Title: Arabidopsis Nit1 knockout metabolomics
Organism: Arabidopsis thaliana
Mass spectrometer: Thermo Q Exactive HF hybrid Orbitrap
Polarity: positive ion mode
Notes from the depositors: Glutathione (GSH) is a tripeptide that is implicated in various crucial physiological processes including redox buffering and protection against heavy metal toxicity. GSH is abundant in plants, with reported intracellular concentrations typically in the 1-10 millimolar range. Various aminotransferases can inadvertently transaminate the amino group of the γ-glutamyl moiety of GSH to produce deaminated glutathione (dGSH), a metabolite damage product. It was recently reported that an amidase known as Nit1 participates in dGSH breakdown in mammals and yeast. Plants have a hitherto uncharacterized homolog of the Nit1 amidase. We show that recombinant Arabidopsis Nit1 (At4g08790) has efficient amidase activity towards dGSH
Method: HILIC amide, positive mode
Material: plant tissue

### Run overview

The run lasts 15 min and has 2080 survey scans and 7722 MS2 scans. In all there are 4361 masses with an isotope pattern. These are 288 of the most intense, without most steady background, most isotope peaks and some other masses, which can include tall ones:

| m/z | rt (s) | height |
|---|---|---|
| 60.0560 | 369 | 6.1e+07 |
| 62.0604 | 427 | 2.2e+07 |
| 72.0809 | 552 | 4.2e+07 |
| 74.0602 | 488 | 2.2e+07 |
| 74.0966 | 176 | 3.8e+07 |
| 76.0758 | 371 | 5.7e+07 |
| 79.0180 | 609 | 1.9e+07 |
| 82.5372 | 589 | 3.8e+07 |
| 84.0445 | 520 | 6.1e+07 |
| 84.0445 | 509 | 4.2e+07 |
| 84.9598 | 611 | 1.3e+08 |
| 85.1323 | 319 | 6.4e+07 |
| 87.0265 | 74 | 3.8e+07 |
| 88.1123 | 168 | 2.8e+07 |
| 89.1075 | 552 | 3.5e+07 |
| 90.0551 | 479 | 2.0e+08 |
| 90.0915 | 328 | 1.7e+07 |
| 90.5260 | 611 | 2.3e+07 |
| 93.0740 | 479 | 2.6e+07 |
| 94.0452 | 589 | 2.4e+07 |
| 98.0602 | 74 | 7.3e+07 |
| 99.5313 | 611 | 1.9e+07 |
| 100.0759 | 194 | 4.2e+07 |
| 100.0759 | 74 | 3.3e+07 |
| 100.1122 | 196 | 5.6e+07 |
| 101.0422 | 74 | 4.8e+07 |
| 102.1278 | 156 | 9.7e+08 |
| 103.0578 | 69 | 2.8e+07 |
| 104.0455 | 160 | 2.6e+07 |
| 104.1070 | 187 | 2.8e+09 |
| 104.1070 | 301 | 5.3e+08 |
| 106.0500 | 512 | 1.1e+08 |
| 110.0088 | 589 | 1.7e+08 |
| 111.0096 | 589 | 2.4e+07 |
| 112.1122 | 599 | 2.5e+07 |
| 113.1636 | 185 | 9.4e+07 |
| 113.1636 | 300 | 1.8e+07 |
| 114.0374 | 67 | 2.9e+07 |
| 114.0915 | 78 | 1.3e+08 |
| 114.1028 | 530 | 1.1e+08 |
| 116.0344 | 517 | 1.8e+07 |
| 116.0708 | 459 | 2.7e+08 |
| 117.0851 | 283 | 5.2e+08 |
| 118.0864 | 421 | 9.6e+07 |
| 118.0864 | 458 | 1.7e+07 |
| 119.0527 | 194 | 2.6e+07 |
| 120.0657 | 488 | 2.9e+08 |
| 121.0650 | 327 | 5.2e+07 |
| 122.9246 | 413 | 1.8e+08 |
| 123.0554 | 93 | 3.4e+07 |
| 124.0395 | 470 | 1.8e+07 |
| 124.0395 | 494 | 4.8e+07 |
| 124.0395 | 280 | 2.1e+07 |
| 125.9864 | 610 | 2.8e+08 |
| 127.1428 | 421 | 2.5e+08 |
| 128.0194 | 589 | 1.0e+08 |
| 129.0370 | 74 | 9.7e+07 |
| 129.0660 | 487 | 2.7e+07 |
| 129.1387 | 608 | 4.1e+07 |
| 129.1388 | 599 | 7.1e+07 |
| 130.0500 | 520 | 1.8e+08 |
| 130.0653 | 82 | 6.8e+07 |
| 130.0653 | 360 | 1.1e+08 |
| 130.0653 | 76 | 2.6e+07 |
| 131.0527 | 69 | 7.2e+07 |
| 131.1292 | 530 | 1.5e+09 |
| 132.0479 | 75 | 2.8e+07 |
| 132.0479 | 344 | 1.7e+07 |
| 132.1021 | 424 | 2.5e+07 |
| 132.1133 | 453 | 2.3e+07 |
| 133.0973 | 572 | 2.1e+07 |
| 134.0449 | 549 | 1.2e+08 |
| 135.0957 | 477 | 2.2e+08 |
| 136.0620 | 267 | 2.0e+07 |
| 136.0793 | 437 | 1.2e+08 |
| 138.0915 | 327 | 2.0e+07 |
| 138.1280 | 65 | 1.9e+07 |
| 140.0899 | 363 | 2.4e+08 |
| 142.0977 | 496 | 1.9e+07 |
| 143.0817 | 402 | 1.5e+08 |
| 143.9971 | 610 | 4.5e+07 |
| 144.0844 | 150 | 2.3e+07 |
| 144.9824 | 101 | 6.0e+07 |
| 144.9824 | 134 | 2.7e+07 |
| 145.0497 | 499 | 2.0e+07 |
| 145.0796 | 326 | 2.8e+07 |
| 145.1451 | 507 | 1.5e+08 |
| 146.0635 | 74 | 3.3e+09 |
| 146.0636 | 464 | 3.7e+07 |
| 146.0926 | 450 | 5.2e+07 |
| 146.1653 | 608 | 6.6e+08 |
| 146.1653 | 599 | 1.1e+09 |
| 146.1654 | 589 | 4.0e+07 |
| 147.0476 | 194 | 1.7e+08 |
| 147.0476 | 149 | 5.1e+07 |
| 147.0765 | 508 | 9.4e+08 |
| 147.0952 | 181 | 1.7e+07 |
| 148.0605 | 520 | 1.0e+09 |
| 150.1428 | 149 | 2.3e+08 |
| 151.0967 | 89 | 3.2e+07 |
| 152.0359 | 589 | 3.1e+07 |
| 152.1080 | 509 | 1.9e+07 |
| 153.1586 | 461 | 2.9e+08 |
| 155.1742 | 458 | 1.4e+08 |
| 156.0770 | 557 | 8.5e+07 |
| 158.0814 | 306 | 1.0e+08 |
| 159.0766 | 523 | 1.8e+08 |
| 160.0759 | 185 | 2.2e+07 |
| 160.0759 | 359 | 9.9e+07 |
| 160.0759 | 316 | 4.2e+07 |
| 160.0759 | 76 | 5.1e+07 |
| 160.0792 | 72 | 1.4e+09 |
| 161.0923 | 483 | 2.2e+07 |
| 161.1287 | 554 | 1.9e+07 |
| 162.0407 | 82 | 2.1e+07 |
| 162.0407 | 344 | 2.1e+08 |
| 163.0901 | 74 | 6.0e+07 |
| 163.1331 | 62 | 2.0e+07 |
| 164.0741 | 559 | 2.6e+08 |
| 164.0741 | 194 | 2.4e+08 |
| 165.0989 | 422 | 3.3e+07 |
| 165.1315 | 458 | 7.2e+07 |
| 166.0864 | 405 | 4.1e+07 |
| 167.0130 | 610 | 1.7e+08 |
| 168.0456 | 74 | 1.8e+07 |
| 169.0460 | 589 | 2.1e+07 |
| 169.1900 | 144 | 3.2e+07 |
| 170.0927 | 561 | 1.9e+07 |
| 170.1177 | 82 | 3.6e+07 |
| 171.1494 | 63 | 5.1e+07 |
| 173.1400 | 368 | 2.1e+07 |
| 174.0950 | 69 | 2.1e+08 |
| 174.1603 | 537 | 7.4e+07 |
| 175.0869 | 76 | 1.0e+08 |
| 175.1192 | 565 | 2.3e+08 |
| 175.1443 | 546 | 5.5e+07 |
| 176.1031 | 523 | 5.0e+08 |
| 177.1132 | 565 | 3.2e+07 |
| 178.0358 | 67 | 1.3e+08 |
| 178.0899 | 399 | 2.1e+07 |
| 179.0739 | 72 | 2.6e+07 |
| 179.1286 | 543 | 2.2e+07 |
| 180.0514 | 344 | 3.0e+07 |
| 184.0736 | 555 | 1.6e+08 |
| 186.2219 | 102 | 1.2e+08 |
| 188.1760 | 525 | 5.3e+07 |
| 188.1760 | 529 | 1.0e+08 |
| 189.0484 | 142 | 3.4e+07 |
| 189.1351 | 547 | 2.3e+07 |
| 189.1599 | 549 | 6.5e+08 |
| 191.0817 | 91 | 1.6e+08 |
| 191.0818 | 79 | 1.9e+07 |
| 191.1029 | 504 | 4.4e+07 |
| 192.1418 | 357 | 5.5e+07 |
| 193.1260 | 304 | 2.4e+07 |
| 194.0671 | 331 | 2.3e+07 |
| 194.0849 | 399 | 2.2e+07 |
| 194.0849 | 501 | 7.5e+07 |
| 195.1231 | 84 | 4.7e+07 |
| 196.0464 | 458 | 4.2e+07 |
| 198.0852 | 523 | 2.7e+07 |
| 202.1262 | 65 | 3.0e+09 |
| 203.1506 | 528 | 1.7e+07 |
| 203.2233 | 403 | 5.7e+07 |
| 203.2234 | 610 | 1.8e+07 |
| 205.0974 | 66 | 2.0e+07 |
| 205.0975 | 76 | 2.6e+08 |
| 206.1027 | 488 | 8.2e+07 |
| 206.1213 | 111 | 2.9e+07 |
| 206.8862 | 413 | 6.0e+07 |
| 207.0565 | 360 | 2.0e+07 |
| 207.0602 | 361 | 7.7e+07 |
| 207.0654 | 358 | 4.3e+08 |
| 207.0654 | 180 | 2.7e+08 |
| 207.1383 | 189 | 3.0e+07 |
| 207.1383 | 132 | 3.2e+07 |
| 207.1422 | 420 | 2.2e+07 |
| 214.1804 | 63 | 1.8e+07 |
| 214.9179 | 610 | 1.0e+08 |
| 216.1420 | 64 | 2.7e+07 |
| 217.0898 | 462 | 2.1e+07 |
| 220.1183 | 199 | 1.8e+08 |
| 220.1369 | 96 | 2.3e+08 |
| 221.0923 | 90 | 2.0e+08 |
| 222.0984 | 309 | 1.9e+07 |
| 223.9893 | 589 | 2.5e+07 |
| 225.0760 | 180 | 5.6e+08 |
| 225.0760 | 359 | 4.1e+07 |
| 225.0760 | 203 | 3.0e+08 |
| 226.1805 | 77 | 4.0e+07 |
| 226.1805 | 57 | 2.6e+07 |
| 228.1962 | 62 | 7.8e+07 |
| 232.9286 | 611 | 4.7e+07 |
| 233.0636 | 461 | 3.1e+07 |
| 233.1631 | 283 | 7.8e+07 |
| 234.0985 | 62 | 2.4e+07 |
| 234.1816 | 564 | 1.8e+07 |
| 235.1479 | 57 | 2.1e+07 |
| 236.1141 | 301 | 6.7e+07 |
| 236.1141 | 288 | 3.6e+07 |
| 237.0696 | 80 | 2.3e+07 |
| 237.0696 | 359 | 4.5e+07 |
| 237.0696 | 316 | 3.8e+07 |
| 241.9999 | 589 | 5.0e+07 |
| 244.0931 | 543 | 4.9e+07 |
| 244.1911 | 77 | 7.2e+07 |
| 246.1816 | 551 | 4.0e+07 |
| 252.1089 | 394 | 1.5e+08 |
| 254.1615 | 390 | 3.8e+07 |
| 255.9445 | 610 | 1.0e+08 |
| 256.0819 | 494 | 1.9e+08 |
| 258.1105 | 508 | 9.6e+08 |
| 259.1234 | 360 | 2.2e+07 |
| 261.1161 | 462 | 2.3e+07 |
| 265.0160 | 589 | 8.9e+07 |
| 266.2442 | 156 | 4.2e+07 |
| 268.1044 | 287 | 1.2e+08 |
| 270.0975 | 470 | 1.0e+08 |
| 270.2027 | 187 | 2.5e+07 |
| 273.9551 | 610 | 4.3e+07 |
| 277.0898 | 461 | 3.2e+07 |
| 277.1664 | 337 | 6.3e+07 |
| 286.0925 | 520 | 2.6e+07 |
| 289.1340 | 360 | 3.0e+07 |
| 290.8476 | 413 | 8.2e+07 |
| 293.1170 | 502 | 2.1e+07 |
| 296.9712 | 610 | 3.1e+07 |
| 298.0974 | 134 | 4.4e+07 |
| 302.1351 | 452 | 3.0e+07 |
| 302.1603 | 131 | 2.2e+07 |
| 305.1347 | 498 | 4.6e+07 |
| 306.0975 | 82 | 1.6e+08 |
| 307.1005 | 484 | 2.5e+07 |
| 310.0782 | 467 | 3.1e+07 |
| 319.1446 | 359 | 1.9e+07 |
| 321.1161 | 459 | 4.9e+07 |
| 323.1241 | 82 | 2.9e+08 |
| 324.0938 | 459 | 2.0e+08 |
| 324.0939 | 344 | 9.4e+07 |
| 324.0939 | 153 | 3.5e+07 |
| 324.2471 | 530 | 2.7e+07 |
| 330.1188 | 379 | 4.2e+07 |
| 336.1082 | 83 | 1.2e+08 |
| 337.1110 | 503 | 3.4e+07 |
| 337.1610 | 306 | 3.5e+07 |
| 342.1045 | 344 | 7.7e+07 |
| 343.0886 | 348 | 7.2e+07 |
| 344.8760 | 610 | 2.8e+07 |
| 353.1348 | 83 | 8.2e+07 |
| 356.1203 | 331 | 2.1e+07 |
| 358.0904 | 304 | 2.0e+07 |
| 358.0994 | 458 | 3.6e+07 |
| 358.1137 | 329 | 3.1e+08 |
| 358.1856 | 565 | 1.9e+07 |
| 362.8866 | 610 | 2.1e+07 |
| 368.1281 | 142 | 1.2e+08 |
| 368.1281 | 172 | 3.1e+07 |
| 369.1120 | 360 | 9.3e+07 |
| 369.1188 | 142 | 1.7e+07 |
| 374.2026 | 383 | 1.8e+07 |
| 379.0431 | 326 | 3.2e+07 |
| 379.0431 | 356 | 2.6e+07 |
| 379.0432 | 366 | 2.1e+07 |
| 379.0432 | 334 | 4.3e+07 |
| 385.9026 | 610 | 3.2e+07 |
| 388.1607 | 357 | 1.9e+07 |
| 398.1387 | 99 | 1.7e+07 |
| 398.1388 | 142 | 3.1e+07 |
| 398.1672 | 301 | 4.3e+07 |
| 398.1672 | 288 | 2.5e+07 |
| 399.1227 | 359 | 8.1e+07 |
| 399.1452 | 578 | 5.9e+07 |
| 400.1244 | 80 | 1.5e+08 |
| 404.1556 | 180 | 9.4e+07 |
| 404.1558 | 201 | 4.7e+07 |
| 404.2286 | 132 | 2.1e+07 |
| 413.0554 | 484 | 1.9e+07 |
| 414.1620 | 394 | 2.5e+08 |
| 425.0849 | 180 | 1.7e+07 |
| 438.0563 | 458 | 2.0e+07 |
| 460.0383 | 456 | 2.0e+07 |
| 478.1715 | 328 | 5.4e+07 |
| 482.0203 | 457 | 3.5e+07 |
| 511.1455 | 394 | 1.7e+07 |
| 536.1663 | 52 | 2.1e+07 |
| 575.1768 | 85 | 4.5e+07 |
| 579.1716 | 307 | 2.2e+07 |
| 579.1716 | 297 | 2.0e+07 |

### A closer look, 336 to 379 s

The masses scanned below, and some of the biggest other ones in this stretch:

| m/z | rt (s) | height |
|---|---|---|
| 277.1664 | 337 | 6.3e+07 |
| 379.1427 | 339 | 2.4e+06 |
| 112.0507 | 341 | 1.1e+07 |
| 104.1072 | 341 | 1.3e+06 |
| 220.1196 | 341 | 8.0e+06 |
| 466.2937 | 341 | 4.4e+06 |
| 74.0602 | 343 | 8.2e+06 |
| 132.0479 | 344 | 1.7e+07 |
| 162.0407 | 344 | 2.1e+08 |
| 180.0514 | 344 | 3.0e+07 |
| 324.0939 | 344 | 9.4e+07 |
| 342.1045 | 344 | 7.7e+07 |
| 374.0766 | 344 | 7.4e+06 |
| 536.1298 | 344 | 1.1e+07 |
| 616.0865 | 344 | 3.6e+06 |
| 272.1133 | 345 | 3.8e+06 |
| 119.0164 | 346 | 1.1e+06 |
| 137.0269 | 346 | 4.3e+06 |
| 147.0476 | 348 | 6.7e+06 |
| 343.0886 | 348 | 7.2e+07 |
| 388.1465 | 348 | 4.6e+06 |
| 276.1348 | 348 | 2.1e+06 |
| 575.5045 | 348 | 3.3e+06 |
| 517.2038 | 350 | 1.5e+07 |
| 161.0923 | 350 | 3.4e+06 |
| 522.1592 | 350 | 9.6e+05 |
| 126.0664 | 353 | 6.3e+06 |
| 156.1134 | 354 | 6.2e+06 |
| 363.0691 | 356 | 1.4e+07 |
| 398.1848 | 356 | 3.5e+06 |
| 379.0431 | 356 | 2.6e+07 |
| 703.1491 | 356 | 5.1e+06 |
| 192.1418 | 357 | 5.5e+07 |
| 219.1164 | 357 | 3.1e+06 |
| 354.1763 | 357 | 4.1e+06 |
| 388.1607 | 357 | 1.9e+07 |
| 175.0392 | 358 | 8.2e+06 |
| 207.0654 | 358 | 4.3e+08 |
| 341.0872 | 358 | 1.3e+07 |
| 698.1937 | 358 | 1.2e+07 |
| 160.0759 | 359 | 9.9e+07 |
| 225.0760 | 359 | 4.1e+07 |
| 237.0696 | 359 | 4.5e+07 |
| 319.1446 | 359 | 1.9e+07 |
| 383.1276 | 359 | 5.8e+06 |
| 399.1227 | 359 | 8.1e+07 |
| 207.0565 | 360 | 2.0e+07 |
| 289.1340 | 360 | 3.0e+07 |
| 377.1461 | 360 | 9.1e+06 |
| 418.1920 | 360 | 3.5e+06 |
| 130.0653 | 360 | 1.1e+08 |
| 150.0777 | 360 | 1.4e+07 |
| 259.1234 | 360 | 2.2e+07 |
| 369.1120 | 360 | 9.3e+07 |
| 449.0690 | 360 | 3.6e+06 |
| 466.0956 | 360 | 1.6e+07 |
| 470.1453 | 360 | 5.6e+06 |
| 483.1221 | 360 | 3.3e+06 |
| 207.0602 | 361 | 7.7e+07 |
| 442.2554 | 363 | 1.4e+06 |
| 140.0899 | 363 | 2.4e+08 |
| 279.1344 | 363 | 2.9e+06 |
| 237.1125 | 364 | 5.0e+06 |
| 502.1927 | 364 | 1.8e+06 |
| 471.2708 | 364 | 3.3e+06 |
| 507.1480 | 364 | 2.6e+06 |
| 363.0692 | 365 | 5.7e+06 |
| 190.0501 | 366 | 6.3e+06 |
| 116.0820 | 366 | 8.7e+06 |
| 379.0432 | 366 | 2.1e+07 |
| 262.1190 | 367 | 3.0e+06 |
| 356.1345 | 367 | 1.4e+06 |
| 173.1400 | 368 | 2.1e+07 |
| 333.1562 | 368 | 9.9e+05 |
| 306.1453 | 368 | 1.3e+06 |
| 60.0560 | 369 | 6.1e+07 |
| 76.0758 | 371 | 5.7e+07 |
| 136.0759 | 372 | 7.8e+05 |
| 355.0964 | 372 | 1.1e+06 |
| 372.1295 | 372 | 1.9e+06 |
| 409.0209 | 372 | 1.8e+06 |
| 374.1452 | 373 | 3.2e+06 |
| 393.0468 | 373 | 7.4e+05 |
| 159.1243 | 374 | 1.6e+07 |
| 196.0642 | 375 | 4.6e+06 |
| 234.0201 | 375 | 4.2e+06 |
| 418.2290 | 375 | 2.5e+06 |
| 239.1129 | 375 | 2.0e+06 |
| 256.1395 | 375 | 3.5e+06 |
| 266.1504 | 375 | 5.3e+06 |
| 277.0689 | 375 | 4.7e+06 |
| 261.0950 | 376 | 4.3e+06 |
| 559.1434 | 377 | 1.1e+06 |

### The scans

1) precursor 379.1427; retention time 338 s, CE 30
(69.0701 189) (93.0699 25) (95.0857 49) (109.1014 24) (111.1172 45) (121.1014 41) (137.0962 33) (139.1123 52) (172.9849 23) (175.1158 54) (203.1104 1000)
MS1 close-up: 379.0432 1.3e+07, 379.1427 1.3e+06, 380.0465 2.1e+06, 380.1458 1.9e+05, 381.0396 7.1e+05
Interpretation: Mass differences fit C6H8O6 to 203.1104. Formula candidates: C16H27O8S+, score 0.59. If right, neutral C16H26O8S, [M+H]+. Assuming C16H27O8S+: fragment formulas: 203.1104 C10H19O2S+, 175.1158 C9H19OS+, 139.1123 C9H15O+, 121.1014 C9H13+, 111.1172 C8H15+, 95.0857 C7H11+, 69.0701 C5H9+. The spectrum may be mixed.

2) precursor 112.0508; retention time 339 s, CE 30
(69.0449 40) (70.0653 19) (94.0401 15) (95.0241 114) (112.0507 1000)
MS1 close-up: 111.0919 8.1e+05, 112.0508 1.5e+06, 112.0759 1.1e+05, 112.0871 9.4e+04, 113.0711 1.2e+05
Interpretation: [M+H]+ of C4H5N3O, probably Cytosine, N=c1ccnc(O)[nH]1. Estimated probability 0.89. Class: Diazines.
Assigned peaks: 112.0507 C4H6N3O+ (precursor); 95.0241 C4H3N2O+ (loss of NH3); 94.0401 C4H4N3+ (loss of H2O); 69.0449 C3H5N2+ (loss of HNCO)
Possible structures for C4H5N3O [M+H]+ (probability): Cytosine, N=c1ccnc(O)[nH]1 0.89; none of these 0.11

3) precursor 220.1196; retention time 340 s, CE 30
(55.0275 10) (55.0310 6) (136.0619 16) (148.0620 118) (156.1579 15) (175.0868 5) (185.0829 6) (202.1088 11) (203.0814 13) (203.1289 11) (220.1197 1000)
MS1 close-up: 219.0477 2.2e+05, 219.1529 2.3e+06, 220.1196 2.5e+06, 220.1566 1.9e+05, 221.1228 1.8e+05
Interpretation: [M+H]+ of C10H13N5O, probably Zeatin, CC(=CCNc1nc[nH]c2ncnc1-2)CO. Estimated probability 0.85. Class: Imidazopyrimidines.
Assigned peaks: 220.1197 C10H14N5O+ (precursor); 202.1088 C10H12N5+ (loss of H2O); 185.0829 C10H9N4+ (loss of H2O + NH3); 148.0620 C6H6N5+ (piece *CNc1nc[nH]c2ncnc1-2); 136.0619 C5H6N5+ protonated adenine
Possible structures for C10H13N5O [M+H]+ (probability): Zeatin, CC(=CCNc1nc[nH]c2ncnc1-2)CO 0.85; 3-ethyl-1-(7H-purin-6-yl)azetidin-3-ol, CCC1(O)CN(c2ncnc3nc[nH]c23)C1 0.05; none of these 0.10

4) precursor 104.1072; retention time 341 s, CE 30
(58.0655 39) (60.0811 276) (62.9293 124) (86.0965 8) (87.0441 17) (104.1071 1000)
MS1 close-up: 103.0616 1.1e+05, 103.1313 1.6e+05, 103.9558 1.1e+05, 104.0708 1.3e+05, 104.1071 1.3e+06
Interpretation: [M]+ of C5H14NO; probably Choline, C[N+](C)(C)CCO or a near isomer. Estimated probability 0.83. Class: Organonitrogen compounds.
Assigned peaks: 104.1071 C5H14NO+ (precursor); 60.0811 C3H10N+ (loss of C2H4O); 58.0655 C3H8N+ (loss of C2H6O)
Possible structures for C5H14NO [M]+ (probability): Choline, C[N+](C)(C)CCO 0.46; none of these 0.54

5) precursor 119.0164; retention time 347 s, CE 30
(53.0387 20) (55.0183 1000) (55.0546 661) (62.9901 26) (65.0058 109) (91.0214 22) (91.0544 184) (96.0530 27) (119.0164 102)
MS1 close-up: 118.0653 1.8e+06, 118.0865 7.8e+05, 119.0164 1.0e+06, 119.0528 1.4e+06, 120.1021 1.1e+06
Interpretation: Ion formula C4H7O2S+; adduct and structure open. Estimated probability 0.99.
Assigned peaks: 119.0164 C4H7O2S+ (precursor); 65.0058 CH5OS+ (loss of C3H2O); 55.0546 C4H7+ (loss of O2S); 55.0183 C3H3O+ (loss of CH4OS)
Possible structures (probability): 3-methylsulfinylpropanoic acid, C[S+]([O-])CCC(=O)O as [M+H-H2O]+ 0.22; methylsulfanyl prop-2-enoate, C=CC(=O)OSC as [M+H]+ 0.06; none of these 0.72

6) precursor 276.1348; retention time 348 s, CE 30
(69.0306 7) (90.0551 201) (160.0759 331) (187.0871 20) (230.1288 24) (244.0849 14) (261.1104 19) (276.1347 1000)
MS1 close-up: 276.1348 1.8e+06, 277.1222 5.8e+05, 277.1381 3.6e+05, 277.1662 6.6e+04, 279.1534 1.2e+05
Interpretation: Ion formula probably C14H18N3O3+. Estimated probability 0.85.
Assigned peaks: 276.1347 C14H18N3O3+ (precursor); 230.1288 C13H16N3O+ (loss of CH2O2); 187.0871 C11H11N2O+ (loss of C3H7NO2); 160.0759 C10H10NO+; 90.0551 C3H8NO2+

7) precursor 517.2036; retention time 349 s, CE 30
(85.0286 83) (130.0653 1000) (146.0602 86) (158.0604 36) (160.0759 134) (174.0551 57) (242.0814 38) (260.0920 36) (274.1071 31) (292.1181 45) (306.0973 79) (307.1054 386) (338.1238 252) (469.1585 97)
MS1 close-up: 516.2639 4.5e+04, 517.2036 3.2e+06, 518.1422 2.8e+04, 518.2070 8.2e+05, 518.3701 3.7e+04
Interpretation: [M+NH4]+ of C22H29NO12; a weak lead is O=C(O)Cc1cn(C2OC(CO)C(O)C(O)C2OC2OC(CO)C(O)C(O)C2O)c2ccccc12 or something close to it. Estimated probability 0.68.
Assigned peaks: 338.1238 C16H20NO7+; 307.1054 C15H17NO6+•; 306.0973 C15H16NO6+; 292.1181 C15H18NO5+; 174.0551 C10H8NO2+; 160.0759 C10H10NO+; 146.0602 C9H8NO+; 130.0653 C9H8N+; 85.0286 C4H5O2+

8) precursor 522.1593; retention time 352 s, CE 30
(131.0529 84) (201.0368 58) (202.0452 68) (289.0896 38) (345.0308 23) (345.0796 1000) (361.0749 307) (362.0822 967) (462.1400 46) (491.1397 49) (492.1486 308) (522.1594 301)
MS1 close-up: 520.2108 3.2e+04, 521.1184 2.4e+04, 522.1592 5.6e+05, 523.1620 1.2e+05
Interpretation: Appears at about the same time as scan 7, and the two masses fit one molecule, C22H29NO12, as [M+NH4]+ there and [M+Na]+ here. That would make the ion C22H29NNaO12+.
Assigned peaks: 522.1594 C22H29NNaO12+ (precursor); 492.1486 C21H27NNaO11+ (loss of CH2O); 462.1400 C22H24NO10+; 361.0749 C12H18NaO11+; 345.0796 C12H18NaO10+; 201.0368 C6H10NaO6+
Possible structures for C22H29NO12 [M+Na]+ (probability): COn1cc(CC2(O)C(=O)OC(C(CO)OC3OC(CO)C(O)C(O)C3O)C2O)c2ccccc21 0.44; COn1cc(CC2(O)C(=O)OC(C(O)COC3OC(CO)C(O)C(O)C3O)C2O)c2ccccc21 (in silico) 0.04; none of these 0.52

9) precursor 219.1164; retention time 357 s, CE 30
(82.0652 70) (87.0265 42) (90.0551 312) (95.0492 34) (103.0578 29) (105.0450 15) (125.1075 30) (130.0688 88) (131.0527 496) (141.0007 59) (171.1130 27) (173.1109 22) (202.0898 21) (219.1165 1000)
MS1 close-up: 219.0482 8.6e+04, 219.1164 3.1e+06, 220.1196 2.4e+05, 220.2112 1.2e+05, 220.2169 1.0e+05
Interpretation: Likely formula C9H18N2O2S ([M+H]+, ion C9H19N2O2S+). Estimated probability 0.89. Class: Carboxylic acids and derivatives.
Assigned peaks: 219.1165 C9H19N2O2S+ (precursor); 202.0898 C9H16NO2S+ (loss of NH3); 173.1109 C8H17N2S+ (loss of CH2O2); 171.1130 C8H15N2O2+ (loss of CH4S); 131.0527 C6H11OS+ (loss of C3H8N2O); 130.0688 C6H12NS+ (loss of C3H7NO2); 125.1075 C7H13N2+ (loss of C2H6O2S); 103.0578 C5H11S+; 95.0492 C6H7O+; 90.0551 C3H8NO2+; 87.0265 C4H7S+; 82.0652 C5H8N+

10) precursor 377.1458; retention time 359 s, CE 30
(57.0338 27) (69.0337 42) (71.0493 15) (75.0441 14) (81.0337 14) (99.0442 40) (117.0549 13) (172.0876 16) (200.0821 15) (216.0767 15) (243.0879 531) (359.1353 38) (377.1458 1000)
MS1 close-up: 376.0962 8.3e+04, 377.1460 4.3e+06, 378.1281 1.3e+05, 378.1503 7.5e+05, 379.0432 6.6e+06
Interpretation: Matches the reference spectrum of Riboflavin. Formula C17H20N4O6, ion [M+H]+, structure Cc1cc2nc3c(O)nc(=O)nc-3n(CC(O)C(O)C(O)CO)c2cc1C. Compound class: Pteridines and derivatives.
Assigned peaks: 377.1458 C17H21N4O6+ (precursor); 359.1353 C17H19N4O5+ (loss of H2O); 243.0879 C12H11N4O2+ (piece *n1c2nc(=O)nc(O)c-2nc2cc(C)c(C)cc21); 216.0767 C11H10N3O2+; 200.0821 C11H10N3O+; 172.0876 C10H10N3+; 117.0549 C5H9O3+; 99.0442 C5H7O2+; 81.0337 C5H5O+; 75.0441 C3H7O2+; 71.0493 C4H7O+; 69.0337 C4H5O+; 57.0338 C3H5O+

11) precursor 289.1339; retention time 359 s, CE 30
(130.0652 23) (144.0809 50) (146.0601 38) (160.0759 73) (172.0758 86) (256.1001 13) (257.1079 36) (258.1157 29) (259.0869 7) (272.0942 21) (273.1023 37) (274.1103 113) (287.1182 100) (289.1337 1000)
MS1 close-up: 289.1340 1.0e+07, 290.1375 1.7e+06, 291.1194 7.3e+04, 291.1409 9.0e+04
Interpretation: Likely formula C19H16N2O ([M+H]+, ion C19H17N2O+). Estimated probability 0.94.
Assigned peaks: 289.1337 C19H17N2O+ (precursor); 274.1103 C18H14N2O+•; 273.1023 C18H13N2O+ (loss of CH4); 259.0869 C17H11N2O+ (loss of C2H6); 258.1157 C18H14N2+•; 257.1079 C18H13N2+ (loss of CH4O); 256.1001 C18H12N2+•; 172.0758 C11H10NO+; 160.0759 C10H10NO+; 146.0601 C9H8NO+; 144.0809 C10H10N+; 130.0652 C9H8N+

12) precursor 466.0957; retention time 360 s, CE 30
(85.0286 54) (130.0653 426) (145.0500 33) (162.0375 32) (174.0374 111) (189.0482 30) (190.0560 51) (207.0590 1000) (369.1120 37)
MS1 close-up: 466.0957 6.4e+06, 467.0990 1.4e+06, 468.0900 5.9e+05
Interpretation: Likely formula C16H20N2O9S2 ([M+NH4]+, ion C16H24N3O9S2+). Estimated probability 0.95. Class: Organooxygen compounds.
Assigned peaks: 207.0590 C10H11N2OS+; 174.0374 C10H8NS+; 130.0653 C9H8N+; 85.0286 C4H5O2+

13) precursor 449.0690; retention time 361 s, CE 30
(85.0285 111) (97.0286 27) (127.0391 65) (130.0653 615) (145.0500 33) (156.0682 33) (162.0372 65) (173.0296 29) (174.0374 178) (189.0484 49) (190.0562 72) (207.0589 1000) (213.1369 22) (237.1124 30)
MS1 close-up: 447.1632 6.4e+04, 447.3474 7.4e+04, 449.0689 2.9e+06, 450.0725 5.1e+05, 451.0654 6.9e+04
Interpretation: Comes out with scan 12, and the two masses fit one molecule, C16H20N2O9S2, as [M+NH4]+ there and [M+H]+ here. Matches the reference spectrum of Indolylmethyl glucosinolate. Formula C16H20N2O9S2, ion [M+H]+, structure O=S(=O)(O)ON=C(Cc1c[nH]c2ccccc12)SC1OC(CO)C(O)C(O)C1O. Class: Organic oxygen compounds / Organooxygen compounds.
Assigned peaks: 207.0589 C10H11N2OS+; 189.0484 C10H9N2S+; 174.0374 C10H8NS+; 162.0372 C9H8NS+; 145.0500 C6H9O4+; 130.0653 C9H8N+ indolylmethyl (quinolinium); 127.0391 C6H7O3+; 97.0286 C5H5O2+; 85.0285 C4H5O2+

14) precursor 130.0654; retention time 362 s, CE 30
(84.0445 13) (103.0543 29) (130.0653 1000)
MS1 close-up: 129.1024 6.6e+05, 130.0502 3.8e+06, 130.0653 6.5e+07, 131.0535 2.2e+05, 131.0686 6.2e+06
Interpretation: Ion formula C9H8N+; adduct and structure open. Estimated probability 0.99.
Assigned peaks: 130.0653 C9H8N+ (precursor); 103.0543 C8H7+ (loss of HCN)

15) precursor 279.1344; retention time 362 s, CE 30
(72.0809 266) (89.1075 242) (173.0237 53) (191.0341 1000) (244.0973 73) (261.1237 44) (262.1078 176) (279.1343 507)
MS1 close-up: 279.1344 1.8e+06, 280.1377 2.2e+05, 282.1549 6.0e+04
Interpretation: Likely formula C14H18N2O4 ([M+H]+, ion C14H19N2O4+). Estimated probability 0.99. Class: Cinnamic acids and derivatives.
Assigned peaks: 279.1343 C14H19N2O4+ (precursor); 262.1078 C14H16NO4+ (loss of NH3); 261.1237 C14H17N2O3+ (loss of H2O); 244.0973 C14H14NO3+ (loss of H2O + NH3); 191.0341 C10H7O4+ (loss of C4H12N2); 89.1075 C4H13N2+; 72.0809 C4H10N+
Possible structures for C14H18N2O4 [M+H]+ (probability): NCCCCNC(=O)C=Cc1ccc(O)c(C(=O)O)c1 (in silico) 0.12; none of these 0.88

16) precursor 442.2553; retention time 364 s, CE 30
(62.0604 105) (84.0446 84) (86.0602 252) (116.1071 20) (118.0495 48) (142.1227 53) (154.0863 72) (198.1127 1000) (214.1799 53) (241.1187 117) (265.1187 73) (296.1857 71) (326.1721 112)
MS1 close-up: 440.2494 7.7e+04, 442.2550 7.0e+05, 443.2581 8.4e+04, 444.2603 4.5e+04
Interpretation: Formula only (level 4): C21H35N3O7, [M+H]+.
Assigned peaks: 326.1721 C15H24N3O5+; 296.1857 C16H26NO4+; 265.1187 C13H17N2O4+; 241.1187 C11H17N2O4+; 214.1799 C12H24NO2+; 198.1127 C10H16NO3+; 154.0863 C8H12NO2+; 142.1227 C8H16NO+; 118.0495 C4H8NO3+; 86.0602 C4H8NO+; 84.0446 C4H6NO+; 62.0604 C2H8NO+

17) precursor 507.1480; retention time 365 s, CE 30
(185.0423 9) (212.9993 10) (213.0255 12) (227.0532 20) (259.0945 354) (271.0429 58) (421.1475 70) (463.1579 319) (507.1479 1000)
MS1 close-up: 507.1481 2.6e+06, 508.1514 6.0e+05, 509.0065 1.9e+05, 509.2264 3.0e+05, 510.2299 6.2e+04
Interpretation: Likely formula C22H28O12 ([M+Na]+, ion C22H28NaO12+). Estimated probability 0.99.
Assigned peaks: 507.1479 C22H28NaO12+ (precursor); 463.1579 C21H28NaO10+ (loss of CO2); 421.1475 C19H26NaO9+ (loss of C3H2O3); 271.0429 C9H12NaO8+; 259.0945 C13H16NaO4+; 227.0532 C8H12NaO6+

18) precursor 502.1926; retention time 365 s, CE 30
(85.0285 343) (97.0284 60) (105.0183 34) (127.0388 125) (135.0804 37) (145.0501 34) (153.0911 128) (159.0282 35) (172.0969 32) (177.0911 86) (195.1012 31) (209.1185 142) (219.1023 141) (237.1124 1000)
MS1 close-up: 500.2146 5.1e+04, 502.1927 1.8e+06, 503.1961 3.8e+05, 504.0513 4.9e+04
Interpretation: Comes out with scan 17, and the two masses fit one molecule, C22H28O12, as [M+Na]+ there and [M+NH4]+ here. The ion is then C22H32NO12+.
Assigned peaks: 237.1124 C13H17O4+; 219.1023 C13H15O3+; 209.1185 C12H17O3+; 177.0911 C11H13O2+; 153.0911 C9H13O2+; 127.0388 C6H7O3+; 97.0284 C5H5O2+; 85.0285 C4H5O2+

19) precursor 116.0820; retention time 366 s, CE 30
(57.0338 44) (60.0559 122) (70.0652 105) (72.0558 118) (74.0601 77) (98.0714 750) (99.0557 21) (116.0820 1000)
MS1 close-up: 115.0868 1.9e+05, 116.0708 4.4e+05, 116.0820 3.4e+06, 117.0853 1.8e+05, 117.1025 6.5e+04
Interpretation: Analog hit: 3-Guanidinopropionic acid | N=C(N)NCCC(=O)O | [M+H]+ | delta -15.9949 | -O. 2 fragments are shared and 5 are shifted. That gives C4H9N3O ([M+H]+). The link is tentative.
Assigned peaks: 116.0820 C4H10N3O+ (precursor); 99.0557 C4H7N2O+ (loss of NH3); 98.0714 C4H8N3+ (loss of H2O); 74.0601 C3H8NO+ (loss of CH2N2); 57.0338 C3H5O+ (loss of CH5N3)

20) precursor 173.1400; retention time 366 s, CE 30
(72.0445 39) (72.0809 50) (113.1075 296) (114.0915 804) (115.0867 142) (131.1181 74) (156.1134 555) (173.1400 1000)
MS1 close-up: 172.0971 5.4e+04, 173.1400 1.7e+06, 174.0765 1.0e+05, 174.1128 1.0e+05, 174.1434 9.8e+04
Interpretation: Level 2: Acetylagmatine | C7H16N4O | [M+H]+ | CC(=O)NCCCCN=C(N)N.
Assigned peaks: 173.1400 C7H17N4O+ (precursor); 156.1134 C7H14N3O+ (loss of NH3); 131.1181 C6H15N2O+ (loss of CH2N2); 115.0867 C5H11N2O+ (loss of C2H6N2); 114.0915 C6H12NO+ (piece *CCCCNC(C)=O); 113.1075 C6H13N2+ (loss of CH4N2O)

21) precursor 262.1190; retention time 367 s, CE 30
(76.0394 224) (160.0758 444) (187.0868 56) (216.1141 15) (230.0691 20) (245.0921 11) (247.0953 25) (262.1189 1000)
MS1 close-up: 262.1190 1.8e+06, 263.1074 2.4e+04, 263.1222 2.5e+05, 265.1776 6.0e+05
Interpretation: Ion formula C13H16N3O3+; adduct and structure open. Estimated probability 0.99.
Assigned peaks: 262.1189 C13H16N3O3+ (precursor); 187.0868 C11H11N2O+ (loss of C2H5NO2); 160.0758 C10H10NO+; 76.0394 C2H6NO2+

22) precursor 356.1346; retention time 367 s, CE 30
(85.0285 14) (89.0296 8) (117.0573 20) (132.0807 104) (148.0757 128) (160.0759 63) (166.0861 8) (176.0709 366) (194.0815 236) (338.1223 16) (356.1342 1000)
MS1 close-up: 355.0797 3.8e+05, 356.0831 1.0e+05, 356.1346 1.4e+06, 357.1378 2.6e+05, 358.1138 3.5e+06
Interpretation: Ion formula probably C16H22NO8+. Estimated probability 0.77.
Assigned peaks: 356.1342 C16H22NO8+ (precursor); 194.0815 C10H12NO3+; 176.0709 C10H10NO2+; 160.0759 C10H10NO+; 148.0757 C9H10NO+; 132.0807 C9H10N+

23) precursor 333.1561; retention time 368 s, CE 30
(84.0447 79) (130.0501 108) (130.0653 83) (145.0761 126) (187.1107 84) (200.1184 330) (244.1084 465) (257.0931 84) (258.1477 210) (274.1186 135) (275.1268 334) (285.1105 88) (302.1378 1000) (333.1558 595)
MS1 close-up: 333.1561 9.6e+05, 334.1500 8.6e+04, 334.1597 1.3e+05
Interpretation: C16H21N4O4+ fits the precursor's mass; [M+H]+ of C16H20N4O4. Structure not assigned.
Assigned peaks: 333.1558 C16H21N4O4+ (precursor); 302.1378 C15H18N4O3+•; 275.1268 C14H17N3O3+•; 274.1186 C14H16N3O3+ (loss of C2H5NO); 258.1477 C14H18N4O+•; 257.0931 C14H13N2O3+ (loss of C2H8N2O); 244.1084 C13H14N3O2+ (loss of C3H7NO2); 200.1184 C12H14N3+; 145.0761 C9H9N2+; 130.0653 C9H8N+; 130.0501 C5H8NO3+; 84.0447 C4H6NO+

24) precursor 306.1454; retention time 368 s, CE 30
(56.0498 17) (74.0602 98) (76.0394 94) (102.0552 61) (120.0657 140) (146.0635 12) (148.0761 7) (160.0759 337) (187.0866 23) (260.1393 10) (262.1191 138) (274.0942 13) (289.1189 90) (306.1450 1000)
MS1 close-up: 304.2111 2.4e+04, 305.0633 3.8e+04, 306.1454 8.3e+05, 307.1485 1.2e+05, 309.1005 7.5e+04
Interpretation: Likely formula C15H19N3O4 ([M+H]+, ion C15H20N3O4+). Estimated probability 0.71.
Assigned peaks: 306.1450 C15H20N3O4+ (precursor); 289.1189 C15H17N2O4+ (loss of NH3); 262.1191 C13H16N3O3+ (loss of C2H4O); 187.0866 C11H11N2O+; 160.0759 C10H10NO+; 120.0657 C4H10NO3+; 102.0552 C4H8NO2+; 76.0394 C2H6NO2+; 74.0602 C3H8NO+; 56.0498 C3H6N+

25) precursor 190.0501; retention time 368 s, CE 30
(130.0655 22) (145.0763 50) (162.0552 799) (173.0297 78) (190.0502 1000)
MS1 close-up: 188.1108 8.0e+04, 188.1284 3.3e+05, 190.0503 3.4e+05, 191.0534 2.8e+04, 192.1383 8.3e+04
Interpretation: Likely formula C10H7NO3 ([M+H]+, ion C10H8NO3+). Estimated probability 0.96.
Assigned peaks: 190.0502 C10H8NO3+ (precursor); 162.0552 C9H8NO2+ (loss of CO)
Possible structures for C10H7NO3 [M+H]+ (probability): Kynurenic acid, O=C(O)c1cc(=O)c2ccccc2[nH]1 0.40; 8-hydroxy-2-quinolinecarboxylic acid, O=C(O)c1ccc2cccc(O)c2n1 0.09; none of these 0.51

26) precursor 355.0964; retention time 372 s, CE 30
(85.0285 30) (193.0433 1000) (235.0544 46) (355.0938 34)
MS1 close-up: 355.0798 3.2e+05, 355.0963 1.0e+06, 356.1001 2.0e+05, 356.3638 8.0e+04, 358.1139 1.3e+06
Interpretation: Likely formula C15H18N2O6S ([M+H]+, ion C15H19N2O6S+). Estimated probability 0.94.
Assigned peaks: 355.0938 C15H19N2O6S+ (precursor); 235.0544 C11H11N2O2S+; 193.0433 C9H9N2OS+

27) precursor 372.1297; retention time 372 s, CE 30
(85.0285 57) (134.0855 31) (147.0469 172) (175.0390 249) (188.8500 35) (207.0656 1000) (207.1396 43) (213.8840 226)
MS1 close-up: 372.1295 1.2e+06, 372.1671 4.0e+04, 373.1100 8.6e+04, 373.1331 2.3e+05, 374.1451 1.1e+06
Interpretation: Ion formula C16H22NO9+; adduct and structure open. Estimated probability 1.00.
Assigned peaks: 207.0656 C11H11O4+; 175.0390 C10H7O3+; 85.0285 C4H5O2+

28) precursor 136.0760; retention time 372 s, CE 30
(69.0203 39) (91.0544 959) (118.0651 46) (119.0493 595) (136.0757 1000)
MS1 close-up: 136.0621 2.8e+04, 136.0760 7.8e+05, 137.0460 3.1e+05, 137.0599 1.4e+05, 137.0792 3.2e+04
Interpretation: Ion formula C8H10NO+; adduct and structure open. Estimated probability 1.00.
Assigned peaks: 136.0757 C8H10NO+ (precursor); 119.0493 C8H7O+ (loss of NH3); 118.0651 C8H8N+ (loss of H2O); 91.0544 C7H7+ (loss of CH3NO)

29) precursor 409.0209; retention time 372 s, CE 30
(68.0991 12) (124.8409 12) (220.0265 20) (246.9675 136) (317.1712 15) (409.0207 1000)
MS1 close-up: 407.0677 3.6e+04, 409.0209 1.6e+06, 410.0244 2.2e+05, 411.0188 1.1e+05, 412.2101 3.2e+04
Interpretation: Likely formula C12H18O11S ([M+K]+, ion C12H18KO11S+). This ion alone may not settle the call. Estimated probability 0.87.
Assigned peaks: 409.0207 C12H18KO11S+ (precursor); 246.9675 C6H8KO6S+

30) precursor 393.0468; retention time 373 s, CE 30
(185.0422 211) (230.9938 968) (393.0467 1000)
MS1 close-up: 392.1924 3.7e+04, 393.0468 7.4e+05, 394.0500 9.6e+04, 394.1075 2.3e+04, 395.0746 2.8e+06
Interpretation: Elutes with scan 29, and the two masses fit one molecule, C12H18O11S, as [M+K]+ there and [M+Na]+ here. The ion is then C12H18NaO11S+.
Assigned peaks: 393.0467 C12H18NaO11S+ (precursor); 230.9938 C6H8NaO6S+

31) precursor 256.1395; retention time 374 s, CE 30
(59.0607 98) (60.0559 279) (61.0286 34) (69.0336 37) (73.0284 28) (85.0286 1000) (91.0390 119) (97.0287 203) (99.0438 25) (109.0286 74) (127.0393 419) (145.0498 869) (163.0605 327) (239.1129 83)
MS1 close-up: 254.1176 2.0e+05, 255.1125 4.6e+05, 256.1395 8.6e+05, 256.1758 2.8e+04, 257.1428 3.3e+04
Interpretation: [M+NH4]+ of C9H18O7; a weak lead is 2-Hydroxypropyl beta-D-glucopyranoside, CC(O)COC1OC(CO)C(O)C(O)C1O or something close to it. Estimated probability 0.54. Class: Organooxygen compounds.
Assigned peaks: 239.1129 C9H19O7+ (loss of NH3); 163.0605 C6H11O5+; 145.0498 C6H9O4+; 127.0393 C6H7O3+; 109.0286 C6H5O2+; 97.0287 C5H5O2+; 91.0390 C3H7O3+; 85.0286 C4H5O2+
Possible structures for C9H18O7 [M+NH4]+ (probability): 2-Hydroxypropyl beta-D-glucopyranoside, CC(O)COC1OC(CO)C(O)C(O)C1O 0.24; none of these 0.76

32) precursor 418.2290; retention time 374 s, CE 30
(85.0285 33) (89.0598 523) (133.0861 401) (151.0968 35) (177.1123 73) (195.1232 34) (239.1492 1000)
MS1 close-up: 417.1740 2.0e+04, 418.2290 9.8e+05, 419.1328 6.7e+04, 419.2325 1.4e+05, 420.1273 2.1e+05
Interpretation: Likely formula C16H32O11 ([M+NH4]+, ion C16H36NO11+). Estimated probability 1.00. Class: Organooxygen compounds.
Assigned peaks: 239.1492 C10H23O6+; 177.1123 C8H17O4+; 133.0861 C6H13O3+; 89.0598 C4H9O2+
Possible structures for C16H32O11 [M+NH4]+ (probability): OCCOCCOCCOCCOCCOC1OC(CO)C(O)C(O)C1O (in silico) 0.20; none of these 0.80

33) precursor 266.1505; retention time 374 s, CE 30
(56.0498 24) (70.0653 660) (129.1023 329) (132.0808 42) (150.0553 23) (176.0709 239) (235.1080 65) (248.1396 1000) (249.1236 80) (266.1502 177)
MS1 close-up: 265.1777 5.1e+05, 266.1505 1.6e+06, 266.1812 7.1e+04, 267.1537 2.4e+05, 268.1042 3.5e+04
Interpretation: Ion formula C13H20N3O3+; adduct and structure open. Estimated probability 0.99.
Assigned peaks: 266.1502 C13H20N3O3+ (precursor); 249.1236 C13H17N2O3+ (loss of NH3); 248.1396 C13H18N3O2+ (loss of H2O); 235.1080 C12H15N2O3+ (loss of CH5N); 176.0709 C10H10NO2+ (loss of C3H10N2O); 132.0808 C9H10N+; 129.1023 C6H13N2O+; 70.0653 C4H8N+

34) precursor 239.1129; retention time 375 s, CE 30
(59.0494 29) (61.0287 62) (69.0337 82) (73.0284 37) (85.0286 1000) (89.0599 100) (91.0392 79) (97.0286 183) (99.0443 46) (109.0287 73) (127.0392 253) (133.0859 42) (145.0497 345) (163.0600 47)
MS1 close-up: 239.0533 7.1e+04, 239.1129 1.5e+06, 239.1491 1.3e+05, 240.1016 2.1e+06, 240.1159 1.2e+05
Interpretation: Elutes with scan 31, and the two masses fit one molecule, C9H18O7, as [M+NH4]+ there and [M+H]+ here. That would make the ion C9H19O7+.
Assigned peaks: 163.0600 C6H11O5+ (loss of C3H8O2); 145.0497 C6H9O4+; 133.0859 C6H13O3+; 127.0392 C6H7O3+; 109.0287 C6H5O2+; 99.0443 C5H7O2+; 97.0286 C5H5O2+; 91.0392 C3H7O3+; 89.0599 C4H9O2+; 85.0286 C4H5O2+; 69.0337 C4H5O+; 61.0287 C2H5O2+

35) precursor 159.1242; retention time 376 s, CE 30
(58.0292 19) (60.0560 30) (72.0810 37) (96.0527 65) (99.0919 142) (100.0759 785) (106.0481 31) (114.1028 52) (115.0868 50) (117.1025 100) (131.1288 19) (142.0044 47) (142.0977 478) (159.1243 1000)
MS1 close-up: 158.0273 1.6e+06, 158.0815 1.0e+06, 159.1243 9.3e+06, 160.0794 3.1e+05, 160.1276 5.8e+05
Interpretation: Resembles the [M+H]+ spectrum of a known compound (CCCC(=O)NCCCCN=C(N)N, m/z 201.1710); the precursor differs by -C3H6. (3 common, 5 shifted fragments) Formula C6H14N4O, [M+H]+.
Assigned peaks: 159.1243 C6H15N4O+ (precursor); 142.0977 C6H12N3O+ (loss of NH3); 117.1025 C5H13N2O+ (loss of CH2N2); 115.0868 C5H11N2O+ (loss of CH4N2); 114.1028 C5H12N3+ (loss of CH3NO); 100.0759 C5H10NO+ (loss of CH5N3); 99.0919 C5H11N2+ (loss of CH4N2O); 72.0810 C4H10N+ (loss of C2H5N3O); 58.0292 C2H4NO+

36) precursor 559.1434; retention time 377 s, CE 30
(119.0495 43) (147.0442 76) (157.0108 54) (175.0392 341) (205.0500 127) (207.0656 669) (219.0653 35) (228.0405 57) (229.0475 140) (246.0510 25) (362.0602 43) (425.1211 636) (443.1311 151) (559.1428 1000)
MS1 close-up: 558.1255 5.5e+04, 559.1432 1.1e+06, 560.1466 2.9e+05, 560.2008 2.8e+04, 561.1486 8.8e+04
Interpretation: Likely formula C25H28O13 ([M+Na]+, ion C25H28NaO13+). Estimated probability 0.99.
Assigned peaks: 559.1428 C25H28NaO13+ (precursor); 443.1311 C21H24NaO9+; 425.1211 C21H22NaO8+; 229.0475 C11H10NaO4+; 219.0653 C12H11O4+; 207.0656 C11H11O4+; 205.0500 C11H9O4+; 175.0392 C10H7O3+; 157.0108 C4H6NaO5+; 147.0442 C9H7O2+; 119.0495 C8H7O+

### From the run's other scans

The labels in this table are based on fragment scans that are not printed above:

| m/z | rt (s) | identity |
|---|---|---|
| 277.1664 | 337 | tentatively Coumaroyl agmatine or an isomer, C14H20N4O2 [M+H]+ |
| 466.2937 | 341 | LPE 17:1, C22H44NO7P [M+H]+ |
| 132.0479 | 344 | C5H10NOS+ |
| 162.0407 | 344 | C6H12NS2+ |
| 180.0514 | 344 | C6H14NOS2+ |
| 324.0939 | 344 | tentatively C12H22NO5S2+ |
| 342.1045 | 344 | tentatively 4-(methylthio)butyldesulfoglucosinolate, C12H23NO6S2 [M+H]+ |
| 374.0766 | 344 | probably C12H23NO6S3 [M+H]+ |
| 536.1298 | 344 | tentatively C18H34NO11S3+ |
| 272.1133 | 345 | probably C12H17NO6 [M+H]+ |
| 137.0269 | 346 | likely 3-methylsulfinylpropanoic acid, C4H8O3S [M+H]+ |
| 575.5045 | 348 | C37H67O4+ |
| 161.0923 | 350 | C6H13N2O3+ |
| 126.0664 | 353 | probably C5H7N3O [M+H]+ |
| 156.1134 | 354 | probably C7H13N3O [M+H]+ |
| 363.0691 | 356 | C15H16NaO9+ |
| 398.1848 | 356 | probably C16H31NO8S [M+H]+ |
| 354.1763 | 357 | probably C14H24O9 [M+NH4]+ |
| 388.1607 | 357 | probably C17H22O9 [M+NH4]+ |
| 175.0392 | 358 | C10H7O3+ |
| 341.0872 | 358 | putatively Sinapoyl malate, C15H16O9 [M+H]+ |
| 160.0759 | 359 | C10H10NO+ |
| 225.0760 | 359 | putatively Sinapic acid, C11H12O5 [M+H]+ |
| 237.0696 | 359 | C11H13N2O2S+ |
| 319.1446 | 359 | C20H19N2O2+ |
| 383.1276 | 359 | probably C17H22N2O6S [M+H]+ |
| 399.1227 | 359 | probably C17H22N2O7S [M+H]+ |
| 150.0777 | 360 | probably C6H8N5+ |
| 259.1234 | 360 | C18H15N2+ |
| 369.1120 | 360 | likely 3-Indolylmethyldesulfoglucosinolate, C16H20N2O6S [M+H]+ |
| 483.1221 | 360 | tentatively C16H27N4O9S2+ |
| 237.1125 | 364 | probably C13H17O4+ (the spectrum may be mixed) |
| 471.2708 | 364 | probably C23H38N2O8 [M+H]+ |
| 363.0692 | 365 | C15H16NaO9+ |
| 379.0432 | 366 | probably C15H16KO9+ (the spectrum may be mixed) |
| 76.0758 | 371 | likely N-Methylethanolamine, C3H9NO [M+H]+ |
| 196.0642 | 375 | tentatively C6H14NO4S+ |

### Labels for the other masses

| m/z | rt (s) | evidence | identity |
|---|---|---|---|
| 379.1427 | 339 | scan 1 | not assigned |
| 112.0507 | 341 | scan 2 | likely Cytosine, C4H5N3O [M+H]+ |
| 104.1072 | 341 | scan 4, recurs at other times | likely Choline or an isomer, C5H14NO [M]+ (perhaps background, or a peak's tail) |
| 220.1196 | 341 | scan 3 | likely Zeatin, C10H13N5O [M+H]+ |
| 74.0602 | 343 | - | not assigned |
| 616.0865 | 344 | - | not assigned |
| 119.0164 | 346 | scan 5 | C4H7O2S+ |
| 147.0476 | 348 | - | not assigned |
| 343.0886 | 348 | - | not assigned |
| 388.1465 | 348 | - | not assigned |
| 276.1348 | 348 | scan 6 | tentatively C14H18N3O3+ |
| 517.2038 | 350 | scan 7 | tentatively O=C(O)Cc1cn(C2OC(CO)C(O)C(O)C2OC2OC(CO)C(O)C(O)C2O)c2ccccc12 or an isomer, C22H29NO12 [M+NH4]+ |
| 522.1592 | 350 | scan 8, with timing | probably [M+Na]+ of the molecule that gives 517.2038 (C22H29NO12) |
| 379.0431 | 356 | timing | probably [M+K]+ of the molecule that gives 341.0872 (putatively Sinapoyl malate) |
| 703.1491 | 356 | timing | probably [2M+Na]+ of the molecule that gives 341.0872 (putatively Sinapoyl malate) |
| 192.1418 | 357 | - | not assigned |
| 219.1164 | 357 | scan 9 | probably C9H18N2O2S [M+H]+ |
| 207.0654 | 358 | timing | probably [M+H-H2O]+ of the molecule that gives 225.0760 (putatively Sinapic acid) |
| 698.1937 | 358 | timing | probably [2M+NH4]+ of the molecule that gives 341.0872 (putatively Sinapoyl malate) |
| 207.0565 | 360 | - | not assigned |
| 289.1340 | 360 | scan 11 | probably C19H16N2O [M+H]+ |
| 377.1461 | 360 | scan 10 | putatively Riboflavin, C17H20N4O6 [M+H]+ |
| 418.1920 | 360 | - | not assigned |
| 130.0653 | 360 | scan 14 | C9H8N+ |
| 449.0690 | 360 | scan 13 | putatively Indolylmethyl glucosinolate, C16H20N2O9S2 [M+H]+ |
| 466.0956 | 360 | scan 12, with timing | probably [M+NH4]+ of the molecule that gives 449.0690 (putatively Indolylmethyl glucosinolate) |
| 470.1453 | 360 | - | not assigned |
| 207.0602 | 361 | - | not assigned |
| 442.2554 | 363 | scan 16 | probably C21H35N3O7 [M+H]+ |
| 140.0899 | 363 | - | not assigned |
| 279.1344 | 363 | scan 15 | probably C14H18N2O4 [M+H]+ |
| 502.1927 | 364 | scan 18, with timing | probably [M+NH4]+ of the molecule that gives 507.1480 (C22H28O12) |
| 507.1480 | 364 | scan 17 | probably C22H28O12 [M+Na]+ |
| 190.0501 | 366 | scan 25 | probably C10H7NO3 [M+H]+ |
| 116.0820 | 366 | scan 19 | probably C4H9N3O [M+H]+ |
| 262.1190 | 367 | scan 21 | C13H16N3O3+ |
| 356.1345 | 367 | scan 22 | tentatively C16H22NO8+ |
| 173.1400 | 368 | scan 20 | putatively Acetylagmatine, C7H16N4O [M+H]+ |
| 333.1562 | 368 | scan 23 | probably C16H20N4O4 [M+H]+ |
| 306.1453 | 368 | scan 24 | probably C15H19N3O4 [M+H]+ |
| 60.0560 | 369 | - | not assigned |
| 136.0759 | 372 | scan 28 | C8H10NO+ |
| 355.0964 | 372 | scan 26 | probably C15H18N2O6S [M+H]+ |
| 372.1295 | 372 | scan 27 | C16H22NO9+ |
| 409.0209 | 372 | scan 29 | probably C12H18O11S [M+K]+ |
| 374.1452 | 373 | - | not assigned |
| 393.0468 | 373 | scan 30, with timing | probably [M+Na]+ of the molecule that gives 409.0209 (C12H18O11S) |
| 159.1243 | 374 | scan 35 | probably C6H14N4O [M+H]+ |
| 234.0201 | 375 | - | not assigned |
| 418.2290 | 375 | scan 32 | probably C16H32O11 [M+NH4]+ |
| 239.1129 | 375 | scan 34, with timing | probably [M+H]+ of the molecule that gives 256.1395 (tentatively 2-Hydroxypropyl beta-D-glucopyranoside or an isomer) |
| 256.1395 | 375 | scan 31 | tentatively 2-Hydroxypropyl beta-D-glucopyranoside or an isomer, C9H18O7 [M+NH4]+ |
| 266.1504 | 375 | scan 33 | C13H20N3O3+ |
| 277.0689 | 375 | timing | probably [M+K]+ of the molecule that gives 256.1395 (tentatively 2-Hydroxypropyl beta-D-glucopyranoside or an isomer) |
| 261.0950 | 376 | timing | probably [M+Na]+ of the molecule that gives 256.1395 (tentatively 2-Hydroxypropyl beta-D-glucopyranoside or an isomer) |
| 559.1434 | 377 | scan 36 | probably C25H28O13 [M+Na]+ |

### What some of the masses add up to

- At 350 s, 2 masses probably come from one molecule, tentatively O=C(O)Cc1cn(C2OC(CO)C(O)C(O)C2OC2OC(CO)C(O)C(O)C2O)c2ccccc12 or an isomer (C22H29NO12): 517.2038 [M+NH4]+ and 522.1592 [M+Na]+.
- At 358 s, 4 masses probably come from one molecule, putatively Sinapoyl malate (C15H16O9): 341.0872 [M+H]+, 379.0431 [M+K]+, 703.1491 [2M+Na]+ and 698.1937 [2M+NH4]+.
- At 359 s, 2 masses probably come from one molecule, putatively Sinapic acid (C11H12O5): 225.0760 [M+H]+ and 207.0654 [M+H-H2O]+.
- At 360 s, 2 masses probably come from one molecule, putatively Indolylmethyl glucosinolate (C16H20N2O9S2): 449.0690 [M+H]+ and 466.0956 [M+NH4]+.
- At 364 s, 2 masses probably come from one molecule, C22H28O12: 507.1480 [M+Na]+ and 502.1927 [M+NH4]+.
- At 372 s, 2 masses probably come from one molecule, C12H18O11S: 409.0209 [M+K]+ and 393.0468 [M+Na]+.
- At 375 s, 4 masses probably come from one molecule, tentatively 2-Hydroxypropyl beta-D-glucopyranoside or an isomer (C9H18O7): 256.1395 [M+NH4]+, 239.1129 [M+H]+, 261.0950 [M+Na]+ and 277.0689 [M+K]+.